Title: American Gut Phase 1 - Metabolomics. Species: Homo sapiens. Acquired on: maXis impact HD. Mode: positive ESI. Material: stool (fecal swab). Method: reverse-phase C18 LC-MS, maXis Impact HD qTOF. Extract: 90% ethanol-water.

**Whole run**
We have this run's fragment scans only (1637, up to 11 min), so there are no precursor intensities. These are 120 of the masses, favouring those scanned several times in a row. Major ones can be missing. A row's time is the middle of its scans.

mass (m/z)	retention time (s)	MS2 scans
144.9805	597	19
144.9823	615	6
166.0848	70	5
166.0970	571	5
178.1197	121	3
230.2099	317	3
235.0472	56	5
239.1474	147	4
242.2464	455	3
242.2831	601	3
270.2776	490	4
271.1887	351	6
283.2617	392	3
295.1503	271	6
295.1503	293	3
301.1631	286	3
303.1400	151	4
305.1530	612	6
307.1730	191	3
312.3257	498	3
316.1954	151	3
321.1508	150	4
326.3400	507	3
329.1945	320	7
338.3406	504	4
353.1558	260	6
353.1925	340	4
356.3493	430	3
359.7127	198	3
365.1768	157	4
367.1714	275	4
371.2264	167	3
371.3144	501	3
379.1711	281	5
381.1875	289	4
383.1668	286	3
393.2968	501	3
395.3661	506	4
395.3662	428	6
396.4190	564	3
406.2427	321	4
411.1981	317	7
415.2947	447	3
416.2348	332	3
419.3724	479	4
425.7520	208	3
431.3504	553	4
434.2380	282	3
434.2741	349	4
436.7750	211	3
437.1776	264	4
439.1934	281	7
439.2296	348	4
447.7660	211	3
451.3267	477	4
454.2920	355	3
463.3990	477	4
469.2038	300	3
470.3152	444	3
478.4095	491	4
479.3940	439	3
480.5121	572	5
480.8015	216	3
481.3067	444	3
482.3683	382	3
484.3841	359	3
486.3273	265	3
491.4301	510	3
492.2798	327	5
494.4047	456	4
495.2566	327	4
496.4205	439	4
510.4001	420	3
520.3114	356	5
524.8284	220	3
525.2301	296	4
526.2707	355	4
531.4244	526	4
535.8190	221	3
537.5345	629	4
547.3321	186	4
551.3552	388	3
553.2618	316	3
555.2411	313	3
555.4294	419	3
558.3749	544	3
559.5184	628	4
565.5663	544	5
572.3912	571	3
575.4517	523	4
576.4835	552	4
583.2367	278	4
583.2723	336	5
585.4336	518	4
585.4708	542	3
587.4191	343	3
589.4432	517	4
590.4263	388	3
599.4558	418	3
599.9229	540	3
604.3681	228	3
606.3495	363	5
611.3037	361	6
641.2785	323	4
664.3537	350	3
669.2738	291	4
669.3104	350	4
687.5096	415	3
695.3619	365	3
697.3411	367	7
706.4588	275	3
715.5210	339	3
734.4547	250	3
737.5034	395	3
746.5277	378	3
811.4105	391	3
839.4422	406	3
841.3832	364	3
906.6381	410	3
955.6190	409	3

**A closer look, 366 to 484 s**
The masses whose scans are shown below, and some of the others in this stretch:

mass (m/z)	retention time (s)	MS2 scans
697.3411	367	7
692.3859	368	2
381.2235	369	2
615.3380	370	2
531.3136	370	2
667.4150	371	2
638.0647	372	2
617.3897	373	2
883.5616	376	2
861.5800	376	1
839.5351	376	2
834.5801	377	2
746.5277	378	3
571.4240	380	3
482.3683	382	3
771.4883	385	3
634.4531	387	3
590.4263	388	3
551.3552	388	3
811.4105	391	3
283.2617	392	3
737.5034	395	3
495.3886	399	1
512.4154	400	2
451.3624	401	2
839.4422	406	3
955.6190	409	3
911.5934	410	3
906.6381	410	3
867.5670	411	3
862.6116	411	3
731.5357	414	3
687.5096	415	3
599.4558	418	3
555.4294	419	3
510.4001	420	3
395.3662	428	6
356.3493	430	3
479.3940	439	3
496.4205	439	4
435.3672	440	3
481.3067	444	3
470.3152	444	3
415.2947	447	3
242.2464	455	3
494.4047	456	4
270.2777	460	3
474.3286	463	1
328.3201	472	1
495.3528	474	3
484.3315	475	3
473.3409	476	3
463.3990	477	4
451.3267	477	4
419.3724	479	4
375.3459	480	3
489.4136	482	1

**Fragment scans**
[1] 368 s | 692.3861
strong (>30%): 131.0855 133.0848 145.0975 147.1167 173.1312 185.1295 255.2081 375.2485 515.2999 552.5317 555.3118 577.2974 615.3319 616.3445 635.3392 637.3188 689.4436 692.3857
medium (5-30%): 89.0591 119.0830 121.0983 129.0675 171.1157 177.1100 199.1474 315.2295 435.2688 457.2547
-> Tentative composition C33H58NO14+. This scan alone may not settle the call.

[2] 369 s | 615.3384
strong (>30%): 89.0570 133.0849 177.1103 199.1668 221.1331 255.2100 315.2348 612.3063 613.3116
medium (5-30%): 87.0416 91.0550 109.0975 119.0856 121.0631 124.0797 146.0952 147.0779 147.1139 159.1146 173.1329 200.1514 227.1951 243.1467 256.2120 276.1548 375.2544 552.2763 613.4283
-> By mass alone: 173.1329 C13H17+, 119.0856 C9H11+, 91.0550 C7H7+.

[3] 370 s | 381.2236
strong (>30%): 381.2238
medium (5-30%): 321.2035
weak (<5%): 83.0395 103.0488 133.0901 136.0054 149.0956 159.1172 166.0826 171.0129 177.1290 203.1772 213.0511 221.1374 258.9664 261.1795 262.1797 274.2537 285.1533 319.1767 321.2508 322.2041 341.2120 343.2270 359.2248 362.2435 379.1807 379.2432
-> Tentative composition C19H34NaO6+. This scan alone may not settle the call.

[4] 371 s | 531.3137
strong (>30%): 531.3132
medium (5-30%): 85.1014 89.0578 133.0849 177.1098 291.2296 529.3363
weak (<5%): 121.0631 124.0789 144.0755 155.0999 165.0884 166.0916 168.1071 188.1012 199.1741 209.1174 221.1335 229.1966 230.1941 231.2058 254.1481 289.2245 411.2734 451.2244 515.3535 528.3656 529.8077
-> Tentative composition C27H47O10+. This scan alone may not settle the call.

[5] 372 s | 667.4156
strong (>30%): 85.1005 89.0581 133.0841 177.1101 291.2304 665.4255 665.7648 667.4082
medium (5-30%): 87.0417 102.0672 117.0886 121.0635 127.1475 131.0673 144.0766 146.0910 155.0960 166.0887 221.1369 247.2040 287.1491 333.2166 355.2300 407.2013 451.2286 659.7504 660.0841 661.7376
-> By mass alone: 127.1475 C9H19+, 85.1005 C6H13+.

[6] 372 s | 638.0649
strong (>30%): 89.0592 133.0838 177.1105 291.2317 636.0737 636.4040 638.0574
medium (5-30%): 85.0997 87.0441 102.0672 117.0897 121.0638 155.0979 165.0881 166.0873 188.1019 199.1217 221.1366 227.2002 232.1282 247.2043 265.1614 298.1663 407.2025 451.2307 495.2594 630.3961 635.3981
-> By mass alone: 89.0592 C4H9O2+, 87.0441 C4H7O2+. Often a marker: 89.0592 (polyethylene glycol unit); isomers are possible.

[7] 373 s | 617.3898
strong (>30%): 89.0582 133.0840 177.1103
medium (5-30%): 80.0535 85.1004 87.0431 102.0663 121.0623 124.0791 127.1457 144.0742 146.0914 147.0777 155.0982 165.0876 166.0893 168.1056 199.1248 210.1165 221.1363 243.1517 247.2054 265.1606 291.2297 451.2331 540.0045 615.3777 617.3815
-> By mass alone: 146.0914 C5H12N3O2+, 87.0431 C4H7O2+, 85.1004 C6H13+.

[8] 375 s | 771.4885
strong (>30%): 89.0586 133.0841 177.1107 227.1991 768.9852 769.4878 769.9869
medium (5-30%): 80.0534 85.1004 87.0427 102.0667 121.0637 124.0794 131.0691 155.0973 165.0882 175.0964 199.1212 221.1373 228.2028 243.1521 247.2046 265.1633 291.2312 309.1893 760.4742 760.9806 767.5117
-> Tentative composition C39H72NaO13+. This scan alone may not settle the call.

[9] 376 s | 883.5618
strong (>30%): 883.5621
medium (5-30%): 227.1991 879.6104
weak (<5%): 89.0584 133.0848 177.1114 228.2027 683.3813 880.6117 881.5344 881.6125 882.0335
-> [M+Na]+ of C42H84O17; a weak lead is CCCCCCCCCCCC(=O)OCCOCCOCCOCCOCCOCCOCCOCCOCCOCCOCCOCCOCCOCCOCCO or something close to it.

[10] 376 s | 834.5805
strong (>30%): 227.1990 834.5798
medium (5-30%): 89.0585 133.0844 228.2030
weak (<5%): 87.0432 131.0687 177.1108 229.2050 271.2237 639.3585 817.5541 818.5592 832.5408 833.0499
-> [M+NH4]+ of C40H80O16; probably CCCCCCCCCCCC(=O)OCCOCCOCCOCCOCCOCCOCCOCCOCCOCCOCCOCCOCCOCCO or a near isomer.
Assigned peaks: m/z 227.1990 C14H27O2+; m/z 834.5798 C40H84NO16+ precursor

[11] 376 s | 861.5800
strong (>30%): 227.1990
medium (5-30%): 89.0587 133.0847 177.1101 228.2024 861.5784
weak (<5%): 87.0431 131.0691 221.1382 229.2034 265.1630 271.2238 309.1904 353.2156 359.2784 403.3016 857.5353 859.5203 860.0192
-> Comes out with scan 9, and together they fit one molecule, C42H84O17, as [M+Na]+ there and [M+H]+ here. [M+H]+ of C42H84O17; a weak lead is CCCCCCCCCCCC(=O)OCCOCCOCCOCCOCCOCCOCCOCCOCCOCCOCCOCCOCCOCCOCCO or something close to it.
Assigned peaks: m/z 89.0587 C4H9O2+; m/z 227.1990 C14H27O2+; m/z 861.5784 C42H85O17+ precursor

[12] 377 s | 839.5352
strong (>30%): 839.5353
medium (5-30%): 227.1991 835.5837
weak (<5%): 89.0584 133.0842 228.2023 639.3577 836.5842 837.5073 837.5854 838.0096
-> Comes out with scan 10, and together they fit one molecule, C40H80O16, as [M+NH4]+ there and [M+Na]+ here. That would make the ion C40H80NaO16+.

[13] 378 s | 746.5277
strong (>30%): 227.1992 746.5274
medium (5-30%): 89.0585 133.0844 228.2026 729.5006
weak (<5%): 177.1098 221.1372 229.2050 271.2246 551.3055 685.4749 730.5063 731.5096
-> [M+NH4]+ of C36H72O14; probably CCCCCCCCCCCC(=O)OCCOCCOCCOCCOCCOCCOCCOCCOCCOCCOCCOCCO or a near isomer. Class: Fatty Acyls.
Assigned peaks: m/z 227.1992 C14H27O2+; m/z 729.5006 C36H73O14+; m/z 746.5274 C36H76NO14+ precursor

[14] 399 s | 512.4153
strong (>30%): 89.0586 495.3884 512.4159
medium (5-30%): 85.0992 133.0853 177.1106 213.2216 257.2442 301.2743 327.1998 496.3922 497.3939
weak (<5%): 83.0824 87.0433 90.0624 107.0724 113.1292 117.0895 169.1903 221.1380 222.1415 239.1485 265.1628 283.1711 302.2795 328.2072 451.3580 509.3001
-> [M+NH4]+ of C26H54O8; a weak lead is Dodecylheptaglycol, CCCCCCCCCCCCOCCOCCOCCOCCOCCOCCOCCO or something close to it.
Assigned peaks: m/z 89.0586 C4H9O2+; m/z 213.2216 C14H29O+; m/z 221.1380 C10H21O5+; m/z 327.1998 C14H31O8+; m/z 495.3884 C26H55O8+; m/z 512.4159 C26H58NO8+ precursor

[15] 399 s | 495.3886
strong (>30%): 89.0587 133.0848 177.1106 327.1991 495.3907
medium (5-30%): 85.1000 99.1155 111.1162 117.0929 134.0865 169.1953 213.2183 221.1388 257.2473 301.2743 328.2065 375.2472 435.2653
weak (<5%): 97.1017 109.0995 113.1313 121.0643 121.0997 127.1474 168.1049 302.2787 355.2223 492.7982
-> Elutes with scan 14, and together they fit one molecule, C26H54O8, as [M+NH4]+ there and [M+H]+ here. So this ion is probably C26H55O8+.
Candidates for C26H54O8 [M+H]+, with the chance of each: Dodecylheptaglycol, CCCCCCCCCCCCOCCOCCOCCOCCOCCOCCOCCO 0.48; none of these 0.52
Assigned peaks: m/z 85.1000 C6H13+; m/z 89.0587 C4H9O2+; m/z 97.1017 C7H13+; m/z 111.1162 C8H15+; m/z 113.1313 C8H17+; m/z 127.1474 C9H19+; m/z 169.1953 C12H25+; m/z 221.1388 C10H21O5+; m/z 257.2473 C16H33O2+; m/z 301.2743 C18H37O3+; m/z 327.1991 C14H31O8+; m/z 495.3907 C26H55O8+ precursor

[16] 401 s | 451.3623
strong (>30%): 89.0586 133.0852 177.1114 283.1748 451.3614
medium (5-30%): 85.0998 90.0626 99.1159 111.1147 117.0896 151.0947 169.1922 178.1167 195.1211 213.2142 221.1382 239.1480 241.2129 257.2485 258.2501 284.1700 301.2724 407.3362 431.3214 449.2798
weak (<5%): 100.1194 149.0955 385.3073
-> Likely formula C24H50O7 ([M+H]+, ion C24H51O7+). Class: Organooxygen compounds.
Candidates for C24H50O7 [M+H]+, with the chance of each: Hexaethylene glycol monododecyl ether, CCCCCCCCCCCCOCCOCCOCCOCCOCCOCCO 0.46; none of these 0.54
Assigned peaks: m/z 99.1159 C7H15+; m/z 149.0955 C10H13O+; m/z 239.1480 C10H23O6+; m/z 257.2485 C16H33O2+; m/z 283.1748 C12H27O7+; m/z 301.2724 C18H37O3+; m/z 407.3362 C22H47O6+; m/z 451.3614 C24H51O7+ precursor

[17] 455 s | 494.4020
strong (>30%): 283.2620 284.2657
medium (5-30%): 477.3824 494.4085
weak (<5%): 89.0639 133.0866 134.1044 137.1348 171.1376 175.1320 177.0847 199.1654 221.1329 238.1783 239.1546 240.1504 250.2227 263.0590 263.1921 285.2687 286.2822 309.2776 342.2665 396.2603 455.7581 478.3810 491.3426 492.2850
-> Composition C26H56NO7+; not identified further. Much of the strong signal is not assigned to this ion.

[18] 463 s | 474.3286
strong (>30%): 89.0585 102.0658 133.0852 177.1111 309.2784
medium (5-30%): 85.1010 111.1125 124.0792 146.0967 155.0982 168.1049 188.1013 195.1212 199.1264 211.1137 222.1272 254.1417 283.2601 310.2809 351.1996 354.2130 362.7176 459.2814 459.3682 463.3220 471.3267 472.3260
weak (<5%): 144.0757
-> By mass alone: 146.0967 C10H12N+, 89.0585 C4H9O2+, 85.1010 C6H13+. Often a marker: 89.0585 (polyethylene glycol unit); isomers are possible.

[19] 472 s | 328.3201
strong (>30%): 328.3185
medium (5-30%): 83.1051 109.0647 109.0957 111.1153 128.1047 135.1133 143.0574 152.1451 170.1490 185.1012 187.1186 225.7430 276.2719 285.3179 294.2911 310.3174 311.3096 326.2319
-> Composition C20H42NO2+; not identified further. This scan alone may not settle the call.

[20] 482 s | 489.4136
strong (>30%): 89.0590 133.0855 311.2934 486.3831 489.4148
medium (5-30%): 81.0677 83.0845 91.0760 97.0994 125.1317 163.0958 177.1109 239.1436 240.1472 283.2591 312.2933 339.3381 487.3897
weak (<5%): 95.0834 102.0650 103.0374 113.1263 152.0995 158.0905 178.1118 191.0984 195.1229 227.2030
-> Tentative composition C28H57O6+.
Candidates, with the chance of each: CCCCCCCCCCCCCCCCOCCOCCOCCOCCOCCOCCO as [M+H-H2O]+ 0.20; CCCCCCCCC=CCCCCCCCCOCCOCCOCCOCCOCCO as [M+H]+ 0.15; none of these 0.65
Assigned peaks: m/z 83.0845 C6H11+; m/z 91.0760 C4H11O2+; m/z 125.1317 C9H17+; m/z 163.0958 C7H15O4+; m/z 311.2934 C20H39O2+; m/z 489.4148 C28H57O6+ precursor

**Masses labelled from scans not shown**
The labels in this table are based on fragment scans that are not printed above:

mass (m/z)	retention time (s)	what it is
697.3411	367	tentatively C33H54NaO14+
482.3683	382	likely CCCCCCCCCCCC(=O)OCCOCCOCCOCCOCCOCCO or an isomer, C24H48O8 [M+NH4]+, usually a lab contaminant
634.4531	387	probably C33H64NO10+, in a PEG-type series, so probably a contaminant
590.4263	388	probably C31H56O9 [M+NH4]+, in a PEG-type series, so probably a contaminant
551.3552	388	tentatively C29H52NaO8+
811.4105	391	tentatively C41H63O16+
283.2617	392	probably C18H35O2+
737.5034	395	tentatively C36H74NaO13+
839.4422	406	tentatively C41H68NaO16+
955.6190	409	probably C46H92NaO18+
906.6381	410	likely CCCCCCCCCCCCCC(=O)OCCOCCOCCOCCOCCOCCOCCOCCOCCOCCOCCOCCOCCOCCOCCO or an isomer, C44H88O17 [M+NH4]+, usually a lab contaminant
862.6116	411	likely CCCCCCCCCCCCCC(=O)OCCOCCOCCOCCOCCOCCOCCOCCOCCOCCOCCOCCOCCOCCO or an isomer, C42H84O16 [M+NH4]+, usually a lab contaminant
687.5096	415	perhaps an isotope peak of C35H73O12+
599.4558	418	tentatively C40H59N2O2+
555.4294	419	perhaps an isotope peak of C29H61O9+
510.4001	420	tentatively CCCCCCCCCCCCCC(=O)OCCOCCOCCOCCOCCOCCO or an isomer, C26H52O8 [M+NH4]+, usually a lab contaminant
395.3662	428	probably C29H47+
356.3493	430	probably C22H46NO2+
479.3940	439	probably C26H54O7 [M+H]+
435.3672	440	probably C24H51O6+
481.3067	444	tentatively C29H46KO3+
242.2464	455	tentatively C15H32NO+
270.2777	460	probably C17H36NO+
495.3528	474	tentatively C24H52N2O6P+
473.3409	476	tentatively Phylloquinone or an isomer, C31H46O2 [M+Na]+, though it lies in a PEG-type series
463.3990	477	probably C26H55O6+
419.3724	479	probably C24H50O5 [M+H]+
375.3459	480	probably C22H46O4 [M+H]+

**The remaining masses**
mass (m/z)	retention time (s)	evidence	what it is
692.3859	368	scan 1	tentatively C33H58NO14+
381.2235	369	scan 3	tentatively C19H34NaO6+
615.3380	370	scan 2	unknown
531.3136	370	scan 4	tentatively C27H47O10+
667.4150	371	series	probably a PEG-type polymer or detergent, in a series 44.026 Da apart in neutral mass
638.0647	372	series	probably a PEG-type polymer or detergent, in a series 44.026 Da apart in neutral mass
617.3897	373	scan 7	unknown
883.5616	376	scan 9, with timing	probably [M+Na]+ of the molecule that gives 861.5800 (C42H84O17), usually a lab contaminant
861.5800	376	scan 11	tentatively CCCCCCCCCCCC(=O)OCCOCCOCCOCCOCCOCCOCCOCCOCCOCCOCCOCCOCCOCCOCCO or an isomer, C42H84O17 [M+H]+, usually a lab contaminant
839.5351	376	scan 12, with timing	probably [M+Na]+ of the molecule that gives 834.5801 (C40H80O16), usually a lab contaminant
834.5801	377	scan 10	likely CCCCCCCCCCCC(=O)OCCOCCOCCOCCOCCOCCOCCOCCOCCOCCOCCOCCOCCOCCO or an isomer, C40H80O16 [M+NH4]+, usually a lab contaminant
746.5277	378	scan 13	likely CCCCCCCCCCCC(=O)OCCOCCOCCOCCOCCOCCOCCOCCOCCOCCOCCOCCO or an isomer, C36H72O14 [M+NH4]+, usually a lab contaminant
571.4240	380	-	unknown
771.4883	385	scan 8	tentatively C39H72NaO13+
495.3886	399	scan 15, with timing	probably [M+H]+ of the molecule that gives 512.4154 (tentatively Dodecylheptaglycol or an isomer), usually a lab contaminant
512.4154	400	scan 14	tentatively Dodecylheptaglycol or an isomer, C26H54O8 [M+NH4]+, usually a lab contaminant
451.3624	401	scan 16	probably C24H50O7 [M+H]+, in a PEG-type series, so probably a contaminant
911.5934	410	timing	probably [M+Na]+ of the molecule that gives 906.6381 (C44H88O17), usually a lab contaminant
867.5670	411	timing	probably [M+Na]+ of the molecule that gives 862.6116 (C42H84O16), usually a lab contaminant
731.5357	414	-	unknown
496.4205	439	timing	probably [M+NH4]+ of the molecule that gives 479.3940 (C26H54O7)
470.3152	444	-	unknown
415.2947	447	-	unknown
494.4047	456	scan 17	probably C26H56NO7+ (the spectrum may be mixed)
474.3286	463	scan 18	unknown
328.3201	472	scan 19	probably C20H42NO2+
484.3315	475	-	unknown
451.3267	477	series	probably a PEG-type polymer or detergent, in a series 44.026 Da apart in neutral mass
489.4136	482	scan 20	tentatively C28H57O6+

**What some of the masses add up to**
- At 376 s, 2 masses probably come from one molecule, tentatively CCCCCCCCCCCC(=O)OCCOCCOCCOCCOCCOCCOCCOCCOCCOCCOCCOCCOCCOCCOCCO or an isomer (C42H84O17), usually a lab contaminant: 861.5800 [M+H]+ and 883.5616 [M+Na]+.
- At 377 s, 2 masses probably come from one molecule, likely CCCCCCCCCCCC(=O)OCCOCCOCCOCCOCCOCCOCCOCCOCCOCCOCCOCCOCCOCCO or an isomer (C40H80O16), usually a lab contaminant: 834.5801 [M+NH4]+ and 839.5351 [M+Na]+.
- At 400 s, 2 masses probably come from one molecule, tentatively Dodecylheptaglycol or an isomer (C26H54O8), usually a lab contaminant: 512.4154 [M+NH4]+ and 495.3886 [M+H]+.
- At 410 s, 2 masses probably come from one molecule, likely CCCCCCCCCCCCCC(=O)OCCOCCOCCOCCOCCOCCOCCOCCOCCOCCOCCOCCOCCOCCOCCO or an isomer (C44H88O17), usually a lab contaminant: 906.6381 [M+NH4]+ and 911.5934 [M+Na]+.
- At 411 s, 2 masses probably come from one molecule, likely CCCCCCCCCCCCCC(=O)OCCOCCOCCOCCOCCOCCOCCOCCOCCOCCOCCOCCOCCOCCO or an isomer (C42H84O16), usually a lab contaminant: 862.6116 [M+NH4]+ and 867.5670 [M+Na]+.
- At 439 s, 2 masses probably come from one molecule, C26H54O7: 479.3940 [M+H]+ and 496.4205 [M+NH4]+.